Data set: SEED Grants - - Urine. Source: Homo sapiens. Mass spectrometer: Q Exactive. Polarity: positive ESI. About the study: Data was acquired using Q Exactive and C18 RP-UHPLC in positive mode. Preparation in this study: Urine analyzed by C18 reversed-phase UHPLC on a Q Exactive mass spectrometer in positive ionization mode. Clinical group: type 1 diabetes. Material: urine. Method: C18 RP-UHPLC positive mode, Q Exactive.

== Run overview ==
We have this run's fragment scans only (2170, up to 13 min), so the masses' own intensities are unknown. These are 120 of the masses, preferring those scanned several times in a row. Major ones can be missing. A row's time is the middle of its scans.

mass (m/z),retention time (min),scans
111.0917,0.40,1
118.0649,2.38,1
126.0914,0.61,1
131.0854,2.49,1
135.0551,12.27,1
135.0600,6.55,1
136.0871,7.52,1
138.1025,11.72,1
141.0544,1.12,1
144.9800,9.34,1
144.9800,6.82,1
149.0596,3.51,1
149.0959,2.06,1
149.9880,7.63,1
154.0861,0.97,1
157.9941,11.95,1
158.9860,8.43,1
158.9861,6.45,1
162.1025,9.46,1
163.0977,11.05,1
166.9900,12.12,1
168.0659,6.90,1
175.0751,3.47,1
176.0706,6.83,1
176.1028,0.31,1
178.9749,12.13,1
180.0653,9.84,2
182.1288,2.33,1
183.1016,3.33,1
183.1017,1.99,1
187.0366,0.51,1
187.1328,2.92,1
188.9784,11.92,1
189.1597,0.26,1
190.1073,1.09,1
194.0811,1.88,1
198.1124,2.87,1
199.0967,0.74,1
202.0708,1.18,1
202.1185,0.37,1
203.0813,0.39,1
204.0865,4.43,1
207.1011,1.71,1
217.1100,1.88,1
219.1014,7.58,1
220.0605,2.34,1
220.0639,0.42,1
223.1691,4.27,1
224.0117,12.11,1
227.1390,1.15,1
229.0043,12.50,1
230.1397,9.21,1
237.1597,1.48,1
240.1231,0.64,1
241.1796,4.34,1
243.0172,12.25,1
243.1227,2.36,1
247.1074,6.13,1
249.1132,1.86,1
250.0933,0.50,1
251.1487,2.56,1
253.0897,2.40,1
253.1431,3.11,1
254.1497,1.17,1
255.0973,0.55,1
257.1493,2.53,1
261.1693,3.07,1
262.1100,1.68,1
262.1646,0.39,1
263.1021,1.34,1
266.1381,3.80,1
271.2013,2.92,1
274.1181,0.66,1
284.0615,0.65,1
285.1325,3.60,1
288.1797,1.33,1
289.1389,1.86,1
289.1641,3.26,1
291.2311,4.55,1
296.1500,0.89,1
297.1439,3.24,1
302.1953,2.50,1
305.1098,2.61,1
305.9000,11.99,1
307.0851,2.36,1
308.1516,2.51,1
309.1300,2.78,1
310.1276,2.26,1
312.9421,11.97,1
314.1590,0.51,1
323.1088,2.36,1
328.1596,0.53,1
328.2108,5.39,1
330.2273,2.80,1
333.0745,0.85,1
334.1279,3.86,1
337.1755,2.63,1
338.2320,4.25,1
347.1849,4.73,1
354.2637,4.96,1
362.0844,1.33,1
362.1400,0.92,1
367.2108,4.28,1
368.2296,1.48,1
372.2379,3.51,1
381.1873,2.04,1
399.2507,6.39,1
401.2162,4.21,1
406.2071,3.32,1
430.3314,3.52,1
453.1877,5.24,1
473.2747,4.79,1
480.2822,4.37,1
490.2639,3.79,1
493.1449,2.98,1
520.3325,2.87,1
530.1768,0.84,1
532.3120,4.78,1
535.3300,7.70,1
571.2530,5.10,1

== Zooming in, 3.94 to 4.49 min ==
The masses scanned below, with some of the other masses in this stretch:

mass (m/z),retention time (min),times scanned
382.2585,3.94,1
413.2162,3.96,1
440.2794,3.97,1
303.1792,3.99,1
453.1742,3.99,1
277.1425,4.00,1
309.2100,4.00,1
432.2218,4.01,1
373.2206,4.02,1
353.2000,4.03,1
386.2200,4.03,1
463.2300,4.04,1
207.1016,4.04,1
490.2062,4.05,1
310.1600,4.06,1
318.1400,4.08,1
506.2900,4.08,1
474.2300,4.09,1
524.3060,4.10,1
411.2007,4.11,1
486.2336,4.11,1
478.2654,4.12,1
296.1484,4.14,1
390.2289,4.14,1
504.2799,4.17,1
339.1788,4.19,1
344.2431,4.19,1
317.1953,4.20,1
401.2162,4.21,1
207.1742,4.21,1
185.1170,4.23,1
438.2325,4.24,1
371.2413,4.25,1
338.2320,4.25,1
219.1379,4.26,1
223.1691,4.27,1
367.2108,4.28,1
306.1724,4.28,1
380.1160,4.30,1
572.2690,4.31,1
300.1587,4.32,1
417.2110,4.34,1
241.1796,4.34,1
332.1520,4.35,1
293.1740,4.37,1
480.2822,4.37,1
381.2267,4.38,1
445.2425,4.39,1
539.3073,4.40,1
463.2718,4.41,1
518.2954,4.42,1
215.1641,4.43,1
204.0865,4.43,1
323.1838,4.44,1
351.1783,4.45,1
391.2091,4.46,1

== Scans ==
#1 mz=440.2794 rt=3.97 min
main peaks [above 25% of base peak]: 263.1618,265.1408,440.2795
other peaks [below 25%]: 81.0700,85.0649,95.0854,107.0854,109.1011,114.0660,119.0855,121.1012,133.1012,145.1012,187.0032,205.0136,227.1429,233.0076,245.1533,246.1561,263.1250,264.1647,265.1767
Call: By mass alone: 145.1012 C11H13+, 133.1012 C10H13+, 121.1012 C9H13+, 119.0855 C9H11+, 114.0660 C4H8N3O+, 109.1011 C8H13+, 107.0854 C8H11+, 95.0854 C7H11+, 85.0649 C5H9O+, 81.0700 C6H9+. Formula: undetermined. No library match.

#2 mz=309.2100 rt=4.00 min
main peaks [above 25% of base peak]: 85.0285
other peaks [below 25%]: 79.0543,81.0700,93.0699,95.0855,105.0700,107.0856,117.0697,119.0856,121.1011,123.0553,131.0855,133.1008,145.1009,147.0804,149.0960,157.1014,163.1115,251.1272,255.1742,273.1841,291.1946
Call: By mass alone: 145.1009 C11H13+, 133.1008 C10H13+, 131.0855 C10H11+, 121.1011 C9H13+, 119.0856 C9H11+, 117.0697 C9H9+, 107.0856 C8H11+, 105.0700 C8H9+, 95.0855 C7H11+, 93.0699 C7H9+, 85.0285 C4H5O2+, 81.0700 C6H9+, 79.0543 C6H7+. Formula: undetermined. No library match.

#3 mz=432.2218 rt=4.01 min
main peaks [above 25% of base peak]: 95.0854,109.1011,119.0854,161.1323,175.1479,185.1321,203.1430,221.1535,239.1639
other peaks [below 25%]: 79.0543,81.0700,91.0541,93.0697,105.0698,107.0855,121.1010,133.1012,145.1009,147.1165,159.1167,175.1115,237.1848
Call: Ion C20H34NO9+, likely [M+NH4]+ of C20H30O9; structure open.
Peak formulas, by exact mass: m/z 239.1639 C14H23O3+ (loss of C6H11NO6) | m/z 237.1848 C15H25O2+ (loss of C5H9NO7) | m/z 221.1535 C14H21O2+ | m/z 203.1430 C14H19O+ | m/z 185.1321 C14H17+ | m/z 175.1479 C13H19+ | m/z 175.1115 C12H15O+ | m/z 161.1323 C12H17+ | m/z 159.1167 C12H15+ | m/z 147.1165 C11H15+ | m/z 145.1009 C11H13+ | m/z 133.1012 C10H13+ | m/z 121.1010 C9H13+ | m/z 119.0854 C9H11+ | m/z 109.1011 C8H13+ | m/z 107.0855 C8H11+ | m/z 105.0698 C8H9+ | m/z 95.0854 C7H11+ | m/z 93.0697 C7H9+ | m/z 91.0541 C7H7+ | m/z 81.0700 C6H9+ | m/z 79.0543 C6H7+

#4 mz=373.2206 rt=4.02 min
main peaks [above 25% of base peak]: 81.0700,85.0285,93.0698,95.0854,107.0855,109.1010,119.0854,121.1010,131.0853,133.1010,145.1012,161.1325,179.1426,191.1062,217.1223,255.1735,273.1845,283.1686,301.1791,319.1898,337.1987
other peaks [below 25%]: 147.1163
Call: Neutral losses: 2 H2O to 337.1987, 3 H2O to 319.1898. By mass alone: 161.1325 C12H17+, 147.1163 C11H15+, 145.1012 C11H13+, 133.1010 C10H13+, 131.0853 C10H11+, 121.1010 C9H13+, 119.0854 C9H11+, 109.1010 C8H13+, 107.0855 C8H11+, 95.0854 C7H11+, 93.0698 C7H9+, 85.0285 C4H5O2+, 81.0700 C6H9+. Tentative formulas, best first: C19H33O7+ 0.43. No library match.

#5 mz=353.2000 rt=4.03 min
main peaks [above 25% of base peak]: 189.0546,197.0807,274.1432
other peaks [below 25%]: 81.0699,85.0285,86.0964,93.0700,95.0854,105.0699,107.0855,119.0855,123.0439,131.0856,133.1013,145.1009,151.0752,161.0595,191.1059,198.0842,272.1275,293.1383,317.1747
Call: By mass alone: 133.1013 C10H13+, 95.0854 C7H11+, 93.0700 C7H9+, 86.0964 C5H12N+, 85.0285 C4H5O2+, 81.0699 C6H9+. Formula: undetermined. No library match.

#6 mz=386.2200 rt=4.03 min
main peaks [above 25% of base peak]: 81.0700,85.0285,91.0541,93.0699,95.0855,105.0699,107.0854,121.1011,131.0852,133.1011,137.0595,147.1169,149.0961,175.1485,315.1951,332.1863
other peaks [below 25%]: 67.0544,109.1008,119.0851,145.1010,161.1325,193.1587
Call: By mass alone: 161.1325 C12H17+, 147.1169 C11H15+, 145.1010 C11H13+, 133.1011 C10H13+, 131.0852 C10H11+, 121.1011 C9H13+, 119.0851 C9H11+, 109.1008 C8H13+, 107.0854 C8H11+, 105.0699 C8H9+, 95.0855 C7H11+, 93.0699 C7H9+, 91.0541 C7H7+, 85.0285 C4H5O2+, 81.0700 C6H9+, 67.0544 C5H7+. Commonly read as 91.0541 (benzyl or tropylium), though other structures fit. Formula: undetermined. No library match.

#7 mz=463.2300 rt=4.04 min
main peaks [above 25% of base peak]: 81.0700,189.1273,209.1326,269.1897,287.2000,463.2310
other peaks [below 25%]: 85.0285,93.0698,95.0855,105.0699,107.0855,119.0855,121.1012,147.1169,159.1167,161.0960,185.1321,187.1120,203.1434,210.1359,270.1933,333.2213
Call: Ion C25H35O8+, likely [M+H]+ of C25H34O8; structure open.
Peak formulas, by exact mass: m/z 463.2310 precursor | m/z 333.2213 C24H29O+ | m/z 287.2000 C19H27O2+ (loss of C6H8O6) | m/z 269.1897 C19H25O+ (loss of C6H10O7) | m/z 209.1326 C16H17+ | m/z 203.1434 C14H19O+ | m/z 189.1273 C13H17O+ | m/z 187.1120 C13H15O+ | m/z 185.1321 C14H17+ | m/z 161.0960 C11H13O+ | m/z 159.1167 C12H15+ | m/z 147.1169 C11H15+ | m/z 121.1012 C9H13+ | m/z 119.0855 C9H11+ | m/z 107.0855 C8H11+ | m/z 105.0699 C8H9+ | m/z 95.0855 C7H11+ | m/z 93.0698 C7H9+ | m/z 85.0285 C4H5O2+ | m/z 81.0700 C6H9+
Structure candidates for C25H34O8 [M+H]+, most likely first: 6-dehydrotestosterone 17-glucosiduronic acid, CC12CCC(=O)C=C1C=CC1C2CCC2(C)C(OC3OC(C(=O)O)C(O)C(O)C3O)CCC12: 0.07 | CC12CCC3C(CC=C4C=C(OC5OC(C(=O)O)C(O)C(O)C5O)CCC43C)C1CCC2=O: 0.05 | not listed: 0.88

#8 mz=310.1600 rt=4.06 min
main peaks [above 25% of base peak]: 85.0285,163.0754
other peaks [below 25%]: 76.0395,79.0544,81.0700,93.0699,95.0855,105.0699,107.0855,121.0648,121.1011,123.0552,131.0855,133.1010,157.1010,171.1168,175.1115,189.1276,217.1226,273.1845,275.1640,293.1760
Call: By mass alone: 171.1168 C13H15+, 157.1010 C12H13+, 133.1010 C10H13+, 131.0855 C10H11+, 121.1011 C9H13+, 107.0855 C8H11+, 105.0699 C8H9+, 95.0855 C7H11+, 93.0699 C7H9+, 85.0285 C4H5O2+, 81.0700 C6H9+, 79.0544 C6H7+, 76.0395 C2H6NO2+. Formula: undetermined. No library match.

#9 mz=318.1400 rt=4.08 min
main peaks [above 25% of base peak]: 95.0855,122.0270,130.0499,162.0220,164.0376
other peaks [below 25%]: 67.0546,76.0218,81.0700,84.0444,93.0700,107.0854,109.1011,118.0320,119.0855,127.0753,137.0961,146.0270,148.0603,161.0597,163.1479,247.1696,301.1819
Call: By mass alone: 109.1011 C8H13+, 107.0854 C8H11+, 95.0855 C7H11+, 93.0700 C7H9+, 84.0444 C4H6NO+, 81.0700 C6H9+, 67.0546 C5H7+. Commonly read as 84.0444 (glutamate or glutamine fragment), though other structures fit. Formula: undetermined. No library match.

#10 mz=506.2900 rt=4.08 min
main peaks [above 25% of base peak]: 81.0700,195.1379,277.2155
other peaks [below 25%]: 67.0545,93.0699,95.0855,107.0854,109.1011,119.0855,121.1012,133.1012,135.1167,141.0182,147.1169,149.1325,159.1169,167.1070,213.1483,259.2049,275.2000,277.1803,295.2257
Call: Tentative formulas, best first: C31H40NO5+ 0.77. If C31H40NO5+: assigned product ions: 295.2257 C18H31O3+, 277.2155 C18H29O2+, 277.1803 C17H25O3+, 275.2000 C18H27O2+, 259.2049 C18H27O+, 213.1483 C12H21O3+, 195.1379 C12H19O2+, 167.1070 C10H15O2+, 159.1169 C12H15+, 149.1325 C11H17+, 147.1169 C11H15+, 141.0182 C6H5O4+, 135.1167 C10H15+, 133.1012 C10H13+, 121.1012 C9H13+, 119.0855 C9H11+, 109.1011 C8H13+, 107.0854 C8H11+, 95.0855 C7H11+, 93.0699 C7H9+, 81.0700 C6H9+, 67.0545 C5H7+. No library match.

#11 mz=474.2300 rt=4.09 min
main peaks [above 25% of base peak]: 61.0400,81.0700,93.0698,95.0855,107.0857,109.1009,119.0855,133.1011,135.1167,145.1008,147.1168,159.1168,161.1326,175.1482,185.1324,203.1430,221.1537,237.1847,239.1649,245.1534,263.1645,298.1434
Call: Ion C22H36NO10+, likely [M+NH4]+ of C22H32O10; structure open.
Peak formulas, by exact mass: m/z 263.1645 C16H23O3+ | m/z 245.1534 C16H21O2+ | m/z 239.1649 C14H23O3+ | m/z 237.1847 C15H25O2+ | m/z 221.1537 C14H21O2+ | m/z 203.1430 C14H19O+ | m/z 185.1324 C14H17+ | m/z 175.1482 C13H19+ | m/z 161.1326 C12H17+ | m/z 159.1168 C12H15+ | m/z 147.1168 C11H15+ | m/z 145.1008 C11H13+ | m/z 135.1167 C10H15+ | m/z 133.1011 C10H13+ | m/z 119.0855 C9H11+ | m/z 109.1009 C8H13+ | m/z 107.0857 C8H11+ | m/z 95.0855 C7H11+ | m/z 93.0698 C7H9+ | m/z 81.0700 C6H9+

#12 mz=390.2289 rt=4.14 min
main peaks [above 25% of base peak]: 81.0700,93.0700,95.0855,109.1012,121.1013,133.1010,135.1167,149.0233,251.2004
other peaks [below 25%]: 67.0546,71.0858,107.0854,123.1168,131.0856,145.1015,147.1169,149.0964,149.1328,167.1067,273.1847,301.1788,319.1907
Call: By mass alone: 149.1328 C11H17+, 149.0964 C10H13O+, 147.1169 C11H15+, 145.1015 C11H13+, 135.1167 C10H15+, 133.1010 C10H13+, 131.0856 C10H11+, 123.1168 C9H15+, 121.1013 C9H13+, 109.1012 C8H13+, 107.0854 C8H11+, 95.0855 C7H11+, 93.0700 C7H9+, 81.0700 C6H9+, 71.0858 C5H11+, 67.0546 C5H7+. Tentative formulas, best first: C22H32NO5+ 0.30. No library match.

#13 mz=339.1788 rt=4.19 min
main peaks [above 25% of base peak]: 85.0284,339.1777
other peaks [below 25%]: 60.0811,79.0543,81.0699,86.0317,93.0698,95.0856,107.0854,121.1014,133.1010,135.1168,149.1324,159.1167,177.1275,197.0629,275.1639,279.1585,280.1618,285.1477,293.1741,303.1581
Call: Ion formula probably C16H28NaO6+.
Peak formulas, by exact mass: m/z 339.1777 precursor | m/z 279.1585 C16H23O4+ | m/z 177.1275 C12H17O+ | m/z 159.1167 C12H15+ | m/z 149.1324 C11H17+ (loss of C5H11NaO6) | m/z 135.1168 C10H15+ | m/z 133.1010 C10H13+ | m/z 107.0854 C8H11+ | m/z 95.0856 C7H11+ | m/z 93.0698 C7H9+ | m/z 85.0284 C4H5O2+ | m/z 81.0699 C6H9+ | m/z 79.0543 C6H7+

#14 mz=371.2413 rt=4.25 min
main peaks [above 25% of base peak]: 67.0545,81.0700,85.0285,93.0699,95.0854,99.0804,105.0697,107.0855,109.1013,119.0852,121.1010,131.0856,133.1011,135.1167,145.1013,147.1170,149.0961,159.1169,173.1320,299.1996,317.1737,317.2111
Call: Ion C20H35O6+, likely [M+H]+ of C20H34O6; structure open.
Peak formulas, by exact mass: m/z 317.2111 C20H29O3+ (loss of 3 H2O) | m/z 299.1996 C20H27O2+ | m/z 173.1320 C13H17+ | m/z 159.1169 C12H15+ | m/z 149.0961 C10H13O+ | m/z 147.1170 C11H15+ | m/z 145.1013 C11H13+ | m/z 135.1167 C10H15+ | m/z 133.1011 C10H13+ | m/z 131.0856 C10H11+ | m/z 121.1010 C9H13+ | m/z 119.0852 C9H11+ | m/z 109.1013 C8H13+ | m/z 107.0855 C8H11+ | m/z 105.0697 C8H9+ | m/z 99.0804 C6H11O+ | m/z 95.0854 C7H11+ | m/z 93.0699 C7H9+ | m/z 85.0285 C4H5O2+ | m/z 81.0700 C6H9+ | m/z 67.0545 C5H7+

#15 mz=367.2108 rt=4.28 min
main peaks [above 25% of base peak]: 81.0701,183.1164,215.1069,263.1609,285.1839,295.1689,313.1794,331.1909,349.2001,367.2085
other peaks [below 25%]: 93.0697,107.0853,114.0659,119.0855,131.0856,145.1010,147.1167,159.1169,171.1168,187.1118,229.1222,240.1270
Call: Neutral losses: H2O to 349.2001, 2 H2O to 331.1909, 3 H2O to 313.1794. By mass alone: 171.1168 C13H15+, 159.1169 C12H15+, 147.1167 C11H15+, 145.1010 C11H13+, 131.0856 C10H11+, 119.0855 C9H11+, 114.0659 C4H8N3O+, 107.0853 C8H11+, 93.0697 C7H9+, 81.0701 C6H9+. Formula: undetermined. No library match.

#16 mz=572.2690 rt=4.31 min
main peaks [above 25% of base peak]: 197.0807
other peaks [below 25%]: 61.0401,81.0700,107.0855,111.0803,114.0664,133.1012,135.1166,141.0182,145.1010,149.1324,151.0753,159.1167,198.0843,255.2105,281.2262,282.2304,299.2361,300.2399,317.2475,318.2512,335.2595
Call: Ion formula probably C27H42NO12+. A better scan would help confirm this.
Peak formulas, by exact mass: m/z 335.2595 C21H35O3+ | m/z 317.2475 C21H33O2+ | m/z 299.2361 C21H31O+ | m/z 281.2262 C21H29+ | m/z 255.2105 C19H27+ | m/z 197.0807 C10H13O4+ | m/z 141.0182 C6H5O4+ | m/z 133.1012 C10H13+ | m/z 107.0855 C8H11+ | m/z 81.0700 C6H9+

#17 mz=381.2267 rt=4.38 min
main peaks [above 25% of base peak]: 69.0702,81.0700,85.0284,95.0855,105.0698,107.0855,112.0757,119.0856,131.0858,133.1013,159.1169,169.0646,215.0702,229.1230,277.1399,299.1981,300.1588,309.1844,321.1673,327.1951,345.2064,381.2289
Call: Neutral losses: 2 H2O to 345.2064, 3 H2O to 327.1951. By mass alone: 159.1169 C12H15+, 133.1013 C10H13+, 131.0858 C10H11+, 119.0856 C9H11+, 107.0855 C8H11+, 105.0698 C8H9+, 95.0855 C7H11+, 85.0284 C4H5O2+, 81.0700 C6H9+, 69.0702 C5H9+. Formula: undetermined. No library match.

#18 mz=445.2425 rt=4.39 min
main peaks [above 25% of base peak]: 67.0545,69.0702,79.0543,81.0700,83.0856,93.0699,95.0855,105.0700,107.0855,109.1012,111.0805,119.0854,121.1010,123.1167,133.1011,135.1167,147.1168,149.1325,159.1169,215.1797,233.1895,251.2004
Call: Ion formula C22H37O9+; adduct and structure open. A better scan would help confirm this.
Peak formulas, by exact mass: m/z 251.2004 C16H27O2+ (loss of C6H10O7) | m/z 233.1895 C16H25O+ | m/z 215.1797 C16H23+ | m/z 159.1169 C12H15+ | m/z 149.1325 C11H17+ | m/z 147.1168 C11H15+ | m/z 135.1167 C10H15+ | m/z 133.1011 C10H13+ | m/z 123.1167 C9H15+ | m/z 121.1010 C9H13+ | m/z 119.0854 C9H11+ | m/z 111.0805 C7H11O+ | m/z 109.1012 C8H13+ | m/z 107.0855 C8H11+ | m/z 105.0700 C8H9+ | m/z 95.0855 C7H11+ | m/z 93.0699 C7H9+ | m/z 83.0856 C6H11+ | m/z 81.0700 C6H9+ | m/z 79.0543 C6H7+ | m/z 69.0702 C5H9+ | m/z 67.0545 C5H7+

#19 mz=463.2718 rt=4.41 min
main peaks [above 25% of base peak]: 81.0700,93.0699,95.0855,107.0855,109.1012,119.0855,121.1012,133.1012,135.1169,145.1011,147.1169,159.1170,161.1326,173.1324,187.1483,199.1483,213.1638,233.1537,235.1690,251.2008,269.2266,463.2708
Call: Ion formula probably C26H39O7+.
Peak formulas, by exact mass: m/z 463.2708 precursor | m/z 269.2266 C20H29+ (loss of C6H10O7) | m/z 251.2008 C16H27O2+ | m/z 235.1690 C15H23O2+ | m/z 233.1537 C15H21O2+ | m/z 213.1638 C16H21+ | m/z 199.1483 C15H19+ | m/z 187.1483 C14H19+ | m/z 173.1324 C13H17+ | m/z 161.1326 C12H17+ | m/z 159.1170 C12H15+ | m/z 147.1169 C11H15+ | m/z 145.1011 C11H13+ | m/z 135.1169 C10H15+ | m/z 133.1012 C10H13+ | m/z 121.1012 C9H13+ | m/z 119.0855 C9H11+ | m/z 109.1012 C8H13+ | m/z 107.0855 C8H11+ | m/z 95.0855 C7H11+ | m/z 93.0699 C7H9+ | m/z 81.0700 C6H9+

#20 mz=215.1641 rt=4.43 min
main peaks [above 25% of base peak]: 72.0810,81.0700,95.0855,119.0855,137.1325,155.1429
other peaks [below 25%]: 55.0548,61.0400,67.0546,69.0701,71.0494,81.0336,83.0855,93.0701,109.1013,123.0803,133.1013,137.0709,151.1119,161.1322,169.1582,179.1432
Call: Ion C12H23O3+, likely [M+H]+ of C12H22O3; structure open.
Peak formulas, by exact mass: m/z 179.1432 C12H19O+ (loss of 2 H2O) | m/z 169.1582 C11H21O+ (loss of CH2O2) | m/z 161.1322 C12H17+ (loss of 3 H2O) | m/z 155.1429 C10H19O+ (loss of C2H4O2) | m/z 151.1119 C10H15O+ | m/z 137.1325 C10H17+ (loss of C2H6O3) | m/z 133.1013 C10H13+ | m/z 119.0855 C9H11+ | m/z 109.1013 C8H13+ (loss of C4H10O3) | m/z 95.0855 C7H11+ (loss of C5H12O3) | m/z 93.0701 C7H9+ | m/z 83.0855 C6H11+ (loss of C6H12O3) | m/z 81.0700 C6H9+ (loss of C6H14O3) | m/z 81.0336 C5H5O+ | m/z 71.0494 C4H7O+ (loss of C8H16O2) | m/z 69.0701 C5H9+ (loss of C7H14O3) | m/z 67.0546 C5H7+ (loss of C7H16O3) | m/z 55.0548 C4H7+ (loss of C8H16O3)

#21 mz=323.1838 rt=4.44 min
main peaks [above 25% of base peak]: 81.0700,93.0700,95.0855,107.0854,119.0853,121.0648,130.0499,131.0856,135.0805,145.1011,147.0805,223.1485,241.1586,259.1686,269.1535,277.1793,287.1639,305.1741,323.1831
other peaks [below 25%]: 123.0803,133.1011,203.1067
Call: Neutral losses: H2O to 305.1741, 2 H2O to 287.1639, 3 H2O to 269.1535, CH2O2 + H2O to 259.1686. By mass alone: 145.1011 C11H13+, 135.0805 C9H11O+, 133.1011 C10H13+, 131.0856 C10H11+, 130.0499 C5H8NO3+, 119.0853 C9H11+, 107.0854 C8H11+, 95.0855 C7H11+, 93.0700 C7H9+, 81.0700 C6H9+. Formula: undetermined. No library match.

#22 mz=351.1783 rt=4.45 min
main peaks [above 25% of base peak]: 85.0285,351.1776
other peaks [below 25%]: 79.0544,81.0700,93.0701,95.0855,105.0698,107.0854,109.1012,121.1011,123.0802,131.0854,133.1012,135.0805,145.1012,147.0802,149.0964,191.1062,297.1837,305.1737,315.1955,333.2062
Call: Ion formula probably C17H28NaO6+. Another ion of the same compound would help confirm this.
Peak formulas, by exact mass: m/z 351.1776 precursor | m/z 305.1737 C16H26NaO4+ (loss of CH2O2) | m/z 191.1062 C12H15O2+ | m/z 149.0964 C10H13O+ | m/z 147.0802 C10H11O+ | m/z 145.1012 C11H13+ | m/z 135.0805 C9H11O+ | m/z 133.1012 C10H13+ | m/z 131.0854 C10H11+ | m/z 123.0802 C8H11O+ | m/z 121.1011 C9H13+ | m/z 109.1012 C8H13+ | m/z 107.0854 C8H11+ | m/z 105.0698 C8H9+ | m/z 95.0855 C7H11+ | m/z 93.0701 C7H9+ | m/z 85.0285 C4H5O2+ | m/z 81.0700 C6H9+ | m/z 79.0544 C6H7+

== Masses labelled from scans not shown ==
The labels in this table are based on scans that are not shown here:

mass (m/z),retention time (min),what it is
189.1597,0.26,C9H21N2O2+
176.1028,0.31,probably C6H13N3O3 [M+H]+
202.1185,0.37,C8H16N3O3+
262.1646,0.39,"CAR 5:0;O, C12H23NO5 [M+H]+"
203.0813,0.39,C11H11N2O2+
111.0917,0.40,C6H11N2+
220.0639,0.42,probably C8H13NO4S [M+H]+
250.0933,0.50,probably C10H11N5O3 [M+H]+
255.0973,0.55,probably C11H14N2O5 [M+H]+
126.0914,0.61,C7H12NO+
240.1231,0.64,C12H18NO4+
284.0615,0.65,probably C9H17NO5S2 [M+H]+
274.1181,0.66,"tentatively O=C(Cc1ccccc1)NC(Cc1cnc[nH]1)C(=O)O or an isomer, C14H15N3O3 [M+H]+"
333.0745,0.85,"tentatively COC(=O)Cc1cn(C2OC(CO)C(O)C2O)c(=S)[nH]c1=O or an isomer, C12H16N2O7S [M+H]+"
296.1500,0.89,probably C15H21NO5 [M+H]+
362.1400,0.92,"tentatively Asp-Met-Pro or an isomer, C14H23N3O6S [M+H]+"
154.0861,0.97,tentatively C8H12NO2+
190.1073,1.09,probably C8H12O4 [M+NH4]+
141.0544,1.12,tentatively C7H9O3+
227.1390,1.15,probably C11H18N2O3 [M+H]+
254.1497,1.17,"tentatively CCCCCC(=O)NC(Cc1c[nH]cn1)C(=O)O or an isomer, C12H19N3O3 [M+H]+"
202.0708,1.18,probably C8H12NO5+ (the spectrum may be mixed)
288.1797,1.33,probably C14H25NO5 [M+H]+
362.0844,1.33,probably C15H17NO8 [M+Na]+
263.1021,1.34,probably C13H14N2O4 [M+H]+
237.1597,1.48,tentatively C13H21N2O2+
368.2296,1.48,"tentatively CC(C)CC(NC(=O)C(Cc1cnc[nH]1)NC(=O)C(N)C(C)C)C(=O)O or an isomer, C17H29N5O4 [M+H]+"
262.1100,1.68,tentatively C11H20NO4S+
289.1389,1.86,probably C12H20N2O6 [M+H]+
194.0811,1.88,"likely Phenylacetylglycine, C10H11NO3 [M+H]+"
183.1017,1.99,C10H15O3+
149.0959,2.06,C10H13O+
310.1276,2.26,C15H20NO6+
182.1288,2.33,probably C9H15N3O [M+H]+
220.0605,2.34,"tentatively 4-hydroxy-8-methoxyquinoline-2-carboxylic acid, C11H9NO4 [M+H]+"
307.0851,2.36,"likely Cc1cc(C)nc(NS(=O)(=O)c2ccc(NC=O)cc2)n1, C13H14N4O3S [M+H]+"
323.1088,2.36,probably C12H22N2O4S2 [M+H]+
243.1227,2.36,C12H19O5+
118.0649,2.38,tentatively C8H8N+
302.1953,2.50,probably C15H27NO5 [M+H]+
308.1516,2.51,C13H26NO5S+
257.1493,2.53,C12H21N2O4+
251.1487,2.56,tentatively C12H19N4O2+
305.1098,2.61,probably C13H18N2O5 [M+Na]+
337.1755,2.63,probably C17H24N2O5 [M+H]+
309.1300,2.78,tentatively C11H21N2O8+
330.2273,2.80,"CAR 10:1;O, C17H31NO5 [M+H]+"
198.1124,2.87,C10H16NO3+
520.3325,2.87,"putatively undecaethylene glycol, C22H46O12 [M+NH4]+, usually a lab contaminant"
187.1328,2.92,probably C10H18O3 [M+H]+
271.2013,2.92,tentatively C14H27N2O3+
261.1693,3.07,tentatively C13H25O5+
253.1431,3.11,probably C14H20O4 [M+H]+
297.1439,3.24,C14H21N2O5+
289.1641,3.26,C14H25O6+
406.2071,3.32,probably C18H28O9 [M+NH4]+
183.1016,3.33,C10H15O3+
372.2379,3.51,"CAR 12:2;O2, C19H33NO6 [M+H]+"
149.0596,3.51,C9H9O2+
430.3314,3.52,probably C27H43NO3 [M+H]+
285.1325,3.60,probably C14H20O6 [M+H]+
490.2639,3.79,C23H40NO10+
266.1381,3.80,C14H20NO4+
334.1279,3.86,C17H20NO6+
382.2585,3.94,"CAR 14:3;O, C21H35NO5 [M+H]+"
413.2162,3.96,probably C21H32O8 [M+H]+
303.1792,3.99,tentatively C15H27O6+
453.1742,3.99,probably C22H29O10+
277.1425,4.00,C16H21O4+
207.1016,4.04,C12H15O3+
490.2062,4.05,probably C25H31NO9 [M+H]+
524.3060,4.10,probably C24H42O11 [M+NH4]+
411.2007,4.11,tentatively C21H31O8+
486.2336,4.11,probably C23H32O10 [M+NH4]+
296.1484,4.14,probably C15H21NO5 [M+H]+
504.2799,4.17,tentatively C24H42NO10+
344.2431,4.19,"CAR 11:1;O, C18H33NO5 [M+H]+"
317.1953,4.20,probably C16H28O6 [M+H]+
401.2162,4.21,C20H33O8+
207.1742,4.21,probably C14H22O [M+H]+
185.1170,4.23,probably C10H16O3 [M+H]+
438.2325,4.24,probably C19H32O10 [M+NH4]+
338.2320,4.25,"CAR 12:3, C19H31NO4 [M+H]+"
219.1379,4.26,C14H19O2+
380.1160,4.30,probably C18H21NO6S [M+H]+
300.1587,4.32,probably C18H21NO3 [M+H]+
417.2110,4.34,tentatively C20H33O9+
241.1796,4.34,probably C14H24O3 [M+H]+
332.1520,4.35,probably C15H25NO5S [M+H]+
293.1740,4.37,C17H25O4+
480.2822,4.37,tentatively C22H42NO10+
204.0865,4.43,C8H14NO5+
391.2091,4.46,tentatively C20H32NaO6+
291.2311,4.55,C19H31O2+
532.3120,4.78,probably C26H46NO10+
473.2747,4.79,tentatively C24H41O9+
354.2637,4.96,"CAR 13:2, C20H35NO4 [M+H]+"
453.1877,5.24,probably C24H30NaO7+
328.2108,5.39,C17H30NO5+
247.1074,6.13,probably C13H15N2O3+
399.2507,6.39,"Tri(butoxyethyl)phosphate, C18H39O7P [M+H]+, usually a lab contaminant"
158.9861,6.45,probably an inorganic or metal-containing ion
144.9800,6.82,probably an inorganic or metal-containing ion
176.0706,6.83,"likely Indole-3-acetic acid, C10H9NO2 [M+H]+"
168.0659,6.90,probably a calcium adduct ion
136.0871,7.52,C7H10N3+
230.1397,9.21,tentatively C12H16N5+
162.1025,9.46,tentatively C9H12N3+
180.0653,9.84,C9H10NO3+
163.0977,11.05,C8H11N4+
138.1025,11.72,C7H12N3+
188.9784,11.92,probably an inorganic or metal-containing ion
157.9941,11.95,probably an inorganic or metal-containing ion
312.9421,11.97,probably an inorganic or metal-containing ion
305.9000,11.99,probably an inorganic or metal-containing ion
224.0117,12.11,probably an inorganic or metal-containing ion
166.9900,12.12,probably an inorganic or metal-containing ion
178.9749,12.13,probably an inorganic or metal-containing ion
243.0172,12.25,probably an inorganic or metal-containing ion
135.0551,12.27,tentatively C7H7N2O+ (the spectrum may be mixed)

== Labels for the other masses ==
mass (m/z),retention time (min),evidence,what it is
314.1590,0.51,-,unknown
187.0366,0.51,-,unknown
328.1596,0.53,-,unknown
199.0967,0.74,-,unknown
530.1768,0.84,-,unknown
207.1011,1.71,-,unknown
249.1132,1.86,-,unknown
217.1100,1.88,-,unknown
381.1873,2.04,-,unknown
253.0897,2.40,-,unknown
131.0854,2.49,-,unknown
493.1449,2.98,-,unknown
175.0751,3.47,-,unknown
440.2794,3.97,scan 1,unknown
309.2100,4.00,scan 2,unknown
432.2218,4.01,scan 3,probably C20H30O9 [M+NH4]+
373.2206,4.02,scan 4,unknown
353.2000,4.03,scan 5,unknown
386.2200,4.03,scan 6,unknown
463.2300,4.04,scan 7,probably C25H34O8 [M+H]+
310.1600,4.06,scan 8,unknown
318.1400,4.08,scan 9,unknown
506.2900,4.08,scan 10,unknown
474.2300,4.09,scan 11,probably C22H32O10 [M+NH4]+
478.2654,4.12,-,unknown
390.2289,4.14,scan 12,unknown
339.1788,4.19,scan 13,tentatively C16H28NaO6+
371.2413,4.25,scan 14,probably C20H34O6 [M+H]+
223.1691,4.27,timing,probably [M+H-H2O]+ of the molecule that gives 241.1796 (C14H24O3)
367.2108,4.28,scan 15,unknown
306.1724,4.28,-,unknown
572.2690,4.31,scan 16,tentatively C27H42NO12+
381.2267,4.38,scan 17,unknown
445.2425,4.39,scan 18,probably C22H37O9+
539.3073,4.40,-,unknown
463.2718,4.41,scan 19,tentatively C26H39O7+
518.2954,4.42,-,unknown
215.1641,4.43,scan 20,probably C12H22O3 [M+H]+
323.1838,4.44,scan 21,unknown
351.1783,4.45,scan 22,tentatively C17H28NaO6+
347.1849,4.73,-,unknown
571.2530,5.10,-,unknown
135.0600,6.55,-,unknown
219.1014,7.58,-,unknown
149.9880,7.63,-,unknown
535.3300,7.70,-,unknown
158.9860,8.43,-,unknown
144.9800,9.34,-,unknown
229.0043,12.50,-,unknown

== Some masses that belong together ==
- At 4.34 min, 2 masses probably come from one molecule, C14H24O3: 241.1796 [M+H]+ and 223.1691 [M+H-H2O]+.